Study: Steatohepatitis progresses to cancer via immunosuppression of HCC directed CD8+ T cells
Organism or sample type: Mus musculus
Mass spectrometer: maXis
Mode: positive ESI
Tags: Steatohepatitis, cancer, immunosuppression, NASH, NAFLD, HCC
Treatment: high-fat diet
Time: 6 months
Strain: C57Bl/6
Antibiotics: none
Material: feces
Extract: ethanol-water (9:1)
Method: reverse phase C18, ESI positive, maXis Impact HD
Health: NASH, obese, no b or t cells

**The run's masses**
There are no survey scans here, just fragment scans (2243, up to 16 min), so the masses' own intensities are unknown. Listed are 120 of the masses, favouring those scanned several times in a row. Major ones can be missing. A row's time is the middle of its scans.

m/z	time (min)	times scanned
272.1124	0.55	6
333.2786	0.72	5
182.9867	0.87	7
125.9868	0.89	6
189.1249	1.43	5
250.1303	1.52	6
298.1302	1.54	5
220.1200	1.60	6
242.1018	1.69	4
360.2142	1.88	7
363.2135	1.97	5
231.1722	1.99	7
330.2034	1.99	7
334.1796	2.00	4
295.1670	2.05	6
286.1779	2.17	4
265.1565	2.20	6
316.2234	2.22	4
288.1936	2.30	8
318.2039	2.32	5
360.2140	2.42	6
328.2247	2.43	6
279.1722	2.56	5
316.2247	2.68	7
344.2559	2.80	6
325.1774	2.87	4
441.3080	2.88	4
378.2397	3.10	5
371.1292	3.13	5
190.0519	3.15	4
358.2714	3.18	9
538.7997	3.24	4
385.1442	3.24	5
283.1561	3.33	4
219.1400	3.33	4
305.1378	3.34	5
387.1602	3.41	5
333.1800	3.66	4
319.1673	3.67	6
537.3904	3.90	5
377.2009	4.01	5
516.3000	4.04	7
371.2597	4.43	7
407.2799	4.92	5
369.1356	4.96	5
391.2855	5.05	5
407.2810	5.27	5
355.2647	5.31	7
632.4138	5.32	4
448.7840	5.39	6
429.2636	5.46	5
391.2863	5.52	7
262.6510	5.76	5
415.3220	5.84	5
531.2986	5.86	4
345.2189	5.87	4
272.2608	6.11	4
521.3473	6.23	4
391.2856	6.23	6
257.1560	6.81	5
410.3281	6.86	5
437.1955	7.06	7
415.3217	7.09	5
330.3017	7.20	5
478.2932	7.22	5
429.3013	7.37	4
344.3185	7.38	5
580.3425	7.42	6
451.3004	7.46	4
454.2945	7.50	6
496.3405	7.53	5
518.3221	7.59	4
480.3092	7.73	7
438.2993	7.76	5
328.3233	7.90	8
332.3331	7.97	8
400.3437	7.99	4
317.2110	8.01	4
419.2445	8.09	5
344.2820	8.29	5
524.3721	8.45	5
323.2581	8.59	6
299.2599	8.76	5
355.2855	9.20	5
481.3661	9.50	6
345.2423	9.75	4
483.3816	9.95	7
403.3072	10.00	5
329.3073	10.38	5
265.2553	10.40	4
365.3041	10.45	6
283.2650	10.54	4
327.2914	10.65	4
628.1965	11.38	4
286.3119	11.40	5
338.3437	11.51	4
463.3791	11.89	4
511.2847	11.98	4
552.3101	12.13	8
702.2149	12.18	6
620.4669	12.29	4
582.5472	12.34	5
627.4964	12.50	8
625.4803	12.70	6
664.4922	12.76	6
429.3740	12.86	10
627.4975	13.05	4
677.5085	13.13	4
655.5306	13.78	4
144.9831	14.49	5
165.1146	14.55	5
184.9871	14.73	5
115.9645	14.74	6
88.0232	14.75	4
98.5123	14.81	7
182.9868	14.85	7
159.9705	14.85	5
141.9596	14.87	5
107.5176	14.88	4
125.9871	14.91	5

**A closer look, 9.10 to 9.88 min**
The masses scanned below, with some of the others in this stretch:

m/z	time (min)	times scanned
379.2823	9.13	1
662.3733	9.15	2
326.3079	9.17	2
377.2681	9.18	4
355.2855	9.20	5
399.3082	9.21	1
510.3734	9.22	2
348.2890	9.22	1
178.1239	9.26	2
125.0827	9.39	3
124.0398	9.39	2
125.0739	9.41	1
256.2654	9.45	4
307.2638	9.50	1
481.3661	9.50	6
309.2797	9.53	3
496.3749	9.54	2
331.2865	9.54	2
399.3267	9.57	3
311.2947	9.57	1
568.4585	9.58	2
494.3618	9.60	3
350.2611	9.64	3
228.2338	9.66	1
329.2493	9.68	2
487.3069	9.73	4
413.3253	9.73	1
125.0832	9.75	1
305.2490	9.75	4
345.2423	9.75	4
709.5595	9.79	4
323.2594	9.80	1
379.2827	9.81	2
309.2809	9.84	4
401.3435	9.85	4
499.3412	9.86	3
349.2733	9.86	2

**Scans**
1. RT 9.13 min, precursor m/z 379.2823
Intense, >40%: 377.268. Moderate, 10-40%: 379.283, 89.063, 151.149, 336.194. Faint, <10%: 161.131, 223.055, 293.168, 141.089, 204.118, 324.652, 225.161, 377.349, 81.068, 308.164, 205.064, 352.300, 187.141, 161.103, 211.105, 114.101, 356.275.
Tentative composition C23H39O4+. A better scan would help confirm this.

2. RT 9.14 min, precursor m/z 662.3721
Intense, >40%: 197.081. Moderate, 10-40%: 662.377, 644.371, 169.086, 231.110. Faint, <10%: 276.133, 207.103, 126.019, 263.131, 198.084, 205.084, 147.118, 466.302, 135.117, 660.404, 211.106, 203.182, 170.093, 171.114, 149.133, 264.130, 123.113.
Low-mass fragments fit 149.133 C11H17+, 135.117 C10H15+, 126.019 C5H4NO3+.

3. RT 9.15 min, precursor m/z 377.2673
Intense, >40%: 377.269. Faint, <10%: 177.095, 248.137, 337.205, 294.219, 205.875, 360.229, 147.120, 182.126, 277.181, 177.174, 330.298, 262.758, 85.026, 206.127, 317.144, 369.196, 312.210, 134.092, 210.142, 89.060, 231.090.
Tentative composition C21H38NaO4+. A better scan would help confirm this.

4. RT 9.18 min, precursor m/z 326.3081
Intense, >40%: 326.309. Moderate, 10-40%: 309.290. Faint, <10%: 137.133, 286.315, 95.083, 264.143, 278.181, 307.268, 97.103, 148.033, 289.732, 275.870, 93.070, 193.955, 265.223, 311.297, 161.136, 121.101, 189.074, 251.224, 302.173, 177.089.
Composition C20H40NO2+; not identified further. A better scan would help confirm this.

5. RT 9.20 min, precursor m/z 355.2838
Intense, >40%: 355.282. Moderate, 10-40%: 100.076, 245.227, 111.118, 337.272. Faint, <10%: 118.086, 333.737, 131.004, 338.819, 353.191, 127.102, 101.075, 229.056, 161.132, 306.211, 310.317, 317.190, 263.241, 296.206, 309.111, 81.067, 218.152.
Tentative composition C21H39O4+.

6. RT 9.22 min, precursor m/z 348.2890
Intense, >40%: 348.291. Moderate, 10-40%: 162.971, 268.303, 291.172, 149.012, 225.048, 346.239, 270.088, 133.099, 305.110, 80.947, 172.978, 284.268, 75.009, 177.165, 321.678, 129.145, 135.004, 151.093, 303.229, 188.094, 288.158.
Tentative composition C22H38NO2+.

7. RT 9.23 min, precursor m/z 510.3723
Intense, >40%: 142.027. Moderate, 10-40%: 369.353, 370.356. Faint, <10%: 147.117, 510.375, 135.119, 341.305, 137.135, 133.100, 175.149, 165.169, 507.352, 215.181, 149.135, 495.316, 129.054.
[M+H]+ of C29H52NO4P; probably CC(C)CCCC(C)C1CCC2C3CC=C4CC(OP(=O)(O)OCCN)CCC4(C)C3CCC12C or a near isomer.
Peak formulas, by exact mass:
142.027 C2H9NO4P+
147.117 C11H15+
369.353 C27H45+
510.375 C29H53NO4P+ (precursor)
Ranked candidates for C29H52NO4P [M+H]+:
CC(C)CCCC(C)C1CCC2C3CC=C4CC(OP(=O)(O)OCCN)CCC4(C)C3CCC12C 0.35
other 0.65

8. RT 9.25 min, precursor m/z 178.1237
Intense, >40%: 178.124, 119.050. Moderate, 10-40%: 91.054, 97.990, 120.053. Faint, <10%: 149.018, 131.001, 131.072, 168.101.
Ion C11H16NO+, likely [M+H]+ of C11H15NO; structure open.
Peak formulas, by exact mass:
91.054 C7H7+ loss of C4H9NO
119.050 C8H7O+ loss of C3H9N
178.124 C11H16NO+ (precursor)

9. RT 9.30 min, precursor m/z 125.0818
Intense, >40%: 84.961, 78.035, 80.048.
Composition C5H9N4+; not identified further. A better scan would help confirm this.

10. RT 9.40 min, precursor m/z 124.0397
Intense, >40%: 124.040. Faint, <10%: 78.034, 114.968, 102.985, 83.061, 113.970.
Likely Picolinic acid, O=C(O)c1ccccn1 (C6H5NO2, [M+H]+).

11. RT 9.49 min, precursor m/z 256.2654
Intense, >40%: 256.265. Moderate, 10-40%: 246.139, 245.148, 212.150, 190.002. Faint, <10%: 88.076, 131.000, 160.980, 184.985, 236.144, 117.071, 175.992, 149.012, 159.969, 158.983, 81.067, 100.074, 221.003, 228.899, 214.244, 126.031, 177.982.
Tentative composition C16H34NO+. A better scan would help confirm this.

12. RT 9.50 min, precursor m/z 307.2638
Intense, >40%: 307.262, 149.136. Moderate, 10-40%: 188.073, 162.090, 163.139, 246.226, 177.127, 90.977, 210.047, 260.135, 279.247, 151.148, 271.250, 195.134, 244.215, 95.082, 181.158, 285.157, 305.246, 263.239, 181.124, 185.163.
Composition C20H35O2+; not identified further. A better scan would help confirm this. Some main peaks are unassigned, so the spectrum may be mixed.

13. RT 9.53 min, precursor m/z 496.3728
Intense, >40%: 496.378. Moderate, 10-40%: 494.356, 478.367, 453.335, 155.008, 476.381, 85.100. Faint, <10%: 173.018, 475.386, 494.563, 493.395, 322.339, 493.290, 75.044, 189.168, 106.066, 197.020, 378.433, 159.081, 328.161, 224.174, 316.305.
Tentative composition C25H55NO6P+. A better scan would help confirm this.

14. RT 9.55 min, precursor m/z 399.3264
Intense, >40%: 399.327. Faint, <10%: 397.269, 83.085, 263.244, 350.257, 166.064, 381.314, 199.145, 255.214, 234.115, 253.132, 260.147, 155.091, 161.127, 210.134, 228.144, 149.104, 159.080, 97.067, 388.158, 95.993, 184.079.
Tentative composition C27H43O2+. A better scan would help confirm this.

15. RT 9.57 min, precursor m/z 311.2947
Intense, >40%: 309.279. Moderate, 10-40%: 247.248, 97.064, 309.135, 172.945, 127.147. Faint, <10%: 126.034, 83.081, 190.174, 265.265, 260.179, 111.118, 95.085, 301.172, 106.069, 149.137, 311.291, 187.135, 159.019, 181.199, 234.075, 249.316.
Tentative composition C20H39O2+.

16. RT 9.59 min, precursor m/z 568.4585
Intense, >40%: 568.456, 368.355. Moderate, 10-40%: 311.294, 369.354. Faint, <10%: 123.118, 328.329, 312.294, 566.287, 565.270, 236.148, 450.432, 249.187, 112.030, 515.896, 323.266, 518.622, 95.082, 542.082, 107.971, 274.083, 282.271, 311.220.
Ion C33H62NO6+, likely [M+H]+ of C33H61NO6; structure open. A better scan would help confirm this.
Peak formulas, by exact mass:
123.118 C9H15+
236.148 C10H22NO5+
249.187 C16H25O2+
311.220 C18H31O4+
311.294 C20H39O2+
368.355 C23H46NO2+
450.432 C29H56NO2+
568.456 C33H62NO6+ (precursor)
Ranked candidates for C33H61NO6 [M+H]+:
CCCCCCCCCCCCCCCCCC(=O)OCCN1C(C)(C)CC(OC(=O)CCC(=O)O)CC1(C)C (in silico) 0.15
other 0.85

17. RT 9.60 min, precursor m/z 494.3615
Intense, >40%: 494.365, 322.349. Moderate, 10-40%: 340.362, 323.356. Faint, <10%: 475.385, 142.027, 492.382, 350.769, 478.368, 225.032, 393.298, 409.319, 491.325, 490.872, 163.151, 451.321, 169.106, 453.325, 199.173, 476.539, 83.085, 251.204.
Composition C25H53NO6P+; not identified further.

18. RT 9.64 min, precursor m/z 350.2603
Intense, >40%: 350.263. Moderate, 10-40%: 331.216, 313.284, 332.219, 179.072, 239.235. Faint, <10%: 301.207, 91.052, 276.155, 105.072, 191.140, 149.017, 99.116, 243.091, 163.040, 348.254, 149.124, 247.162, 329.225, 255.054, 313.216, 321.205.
Low-mass fragments fit 99.116 C7H15+.

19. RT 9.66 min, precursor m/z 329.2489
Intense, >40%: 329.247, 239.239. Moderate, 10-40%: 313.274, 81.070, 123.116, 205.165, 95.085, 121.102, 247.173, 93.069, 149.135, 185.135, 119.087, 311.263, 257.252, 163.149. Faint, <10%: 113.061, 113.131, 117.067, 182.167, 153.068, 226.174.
Tentative composition C22H33O2+.

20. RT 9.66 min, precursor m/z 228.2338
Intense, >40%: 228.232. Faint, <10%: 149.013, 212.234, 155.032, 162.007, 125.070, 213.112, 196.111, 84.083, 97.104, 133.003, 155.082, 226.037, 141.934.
Composition C14H30NO+; not identified further. A better scan would help confirm this.

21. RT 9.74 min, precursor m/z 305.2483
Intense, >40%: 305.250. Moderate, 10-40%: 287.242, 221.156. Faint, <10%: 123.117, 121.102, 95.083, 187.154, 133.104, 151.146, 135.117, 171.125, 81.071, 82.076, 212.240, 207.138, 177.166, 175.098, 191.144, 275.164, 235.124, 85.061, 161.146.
Tentative composition C20H33O2+.

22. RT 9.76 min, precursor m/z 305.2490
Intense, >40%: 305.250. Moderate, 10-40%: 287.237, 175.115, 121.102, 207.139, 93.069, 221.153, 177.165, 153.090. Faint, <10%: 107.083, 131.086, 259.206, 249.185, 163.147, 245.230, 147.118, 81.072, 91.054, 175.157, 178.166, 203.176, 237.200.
Composition C20H33O2+; not identified further.
Peak formulas, by exact mass:
91.054 C7H7+
93.069 C7H9+
121.102 C9H13+
131.086 C10H11+
147.118 C11H15+
153.090 C9H13O2+
163.147 C12H19+
177.165 C13H21+
207.139 C13H19O2+ loss of C7H14
221.153 C14H21O2+ loss of C6H12
249.185 C16H25O2+ loss of C4H8
259.206 C18H27O+ loss of C2H6O
287.237 C20H31O+ loss of H2O
305.250 C20H33O2+ (precursor)

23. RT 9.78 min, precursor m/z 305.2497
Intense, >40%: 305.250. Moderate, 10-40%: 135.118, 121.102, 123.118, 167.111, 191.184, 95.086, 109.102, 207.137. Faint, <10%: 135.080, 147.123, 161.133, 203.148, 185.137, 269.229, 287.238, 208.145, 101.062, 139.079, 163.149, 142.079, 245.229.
Composition C20H33O2+; not identified further.
Peak formulas, by exact mass:
95.086 C7H11+
109.102 C8H13+
121.102 C9H13+
123.118 C9H15+
135.080 C9H11O+
135.118 C10H15+
161.133 C12H17+
163.149 C12H19+
207.137 C13H19O2+ loss of C7H14
269.229 C20H29+ loss of 2 H2O
287.238 C20H31O+ loss of H2O
305.250 C20H33O2+ (precursor)

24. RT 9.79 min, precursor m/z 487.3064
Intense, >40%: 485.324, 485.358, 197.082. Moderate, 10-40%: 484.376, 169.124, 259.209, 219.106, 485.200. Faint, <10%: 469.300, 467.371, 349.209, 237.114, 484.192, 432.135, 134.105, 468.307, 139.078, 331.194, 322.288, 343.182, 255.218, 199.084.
Tentative composition C29H43O6+. A better scan would help confirm this. Some main peaks are unassigned, so the spectrum may be mixed.

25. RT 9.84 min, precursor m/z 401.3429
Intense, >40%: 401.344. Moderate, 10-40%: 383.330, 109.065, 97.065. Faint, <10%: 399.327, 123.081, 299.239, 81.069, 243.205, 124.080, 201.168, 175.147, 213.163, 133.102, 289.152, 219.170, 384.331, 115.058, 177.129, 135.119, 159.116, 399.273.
Composition C27H45O2+; not identified further.
Peak formulas, by exact mass:
81.069 C6H9+
97.065 C6H9O+
109.065 C7H9O+
123.081 C8H11O+
133.102 C10H13+
159.116 C12H15+
175.147 C13H19+
213.163 C16H21+
299.239 C21H31O+
383.330 C27H43O+ loss of H2O
401.344 C27H45O2+ (precursor)

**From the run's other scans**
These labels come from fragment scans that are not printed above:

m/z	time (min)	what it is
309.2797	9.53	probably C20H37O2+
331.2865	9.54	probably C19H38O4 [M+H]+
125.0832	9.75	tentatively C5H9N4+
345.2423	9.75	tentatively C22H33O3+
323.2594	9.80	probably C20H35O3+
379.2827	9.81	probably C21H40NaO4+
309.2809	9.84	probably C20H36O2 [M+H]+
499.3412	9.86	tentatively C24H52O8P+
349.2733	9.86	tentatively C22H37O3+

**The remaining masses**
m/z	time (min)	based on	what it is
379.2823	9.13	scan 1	tentatively C23H39O4+
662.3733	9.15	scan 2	not assigned
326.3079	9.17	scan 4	probably C20H40NO2+
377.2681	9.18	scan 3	tentatively C21H38NaO4+
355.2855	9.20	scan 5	tentatively C21H39O4+
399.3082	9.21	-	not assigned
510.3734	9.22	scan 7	likely CC(C)CCCC(C)C1CCC2C3CC=C4CC(OP(=O)(O)OCCN)CCC4(C)C3CCC12C or an isomer, C29H52NO4P [M+H]+
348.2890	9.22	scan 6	tentatively C22H38NO2+
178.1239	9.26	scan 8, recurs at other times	probably C11H15NO [M+H]+ (perhaps background, or a peak's tail)
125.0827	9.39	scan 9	probably C5H9N4+
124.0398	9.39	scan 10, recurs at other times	likely Picolinic acid, C6H5NO2 [M+H]+ (perhaps background, or a peak's tail)
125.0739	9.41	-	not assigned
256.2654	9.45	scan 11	tentatively C16H34NO+
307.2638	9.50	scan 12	probably C20H35O2+ (the spectrum may be mixed)
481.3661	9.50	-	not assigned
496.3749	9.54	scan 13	tentatively C25H55NO6P+
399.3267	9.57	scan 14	tentatively C27H43O2+
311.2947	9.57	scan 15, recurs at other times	tentatively C20H39O2+ (perhaps background, or a peak's tail)
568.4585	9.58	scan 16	probably C33H61NO6 [M+H]+
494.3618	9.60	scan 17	probably C25H53NO6P+
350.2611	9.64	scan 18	not assigned
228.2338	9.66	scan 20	probably C14H30NO+
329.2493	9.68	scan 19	tentatively C22H33O2+
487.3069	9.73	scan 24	tentatively C29H43O6+ (the spectrum may be mixed)
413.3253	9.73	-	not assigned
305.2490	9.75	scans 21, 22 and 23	tentatively C20H33O2+
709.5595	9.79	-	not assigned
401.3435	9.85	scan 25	C27H45O2+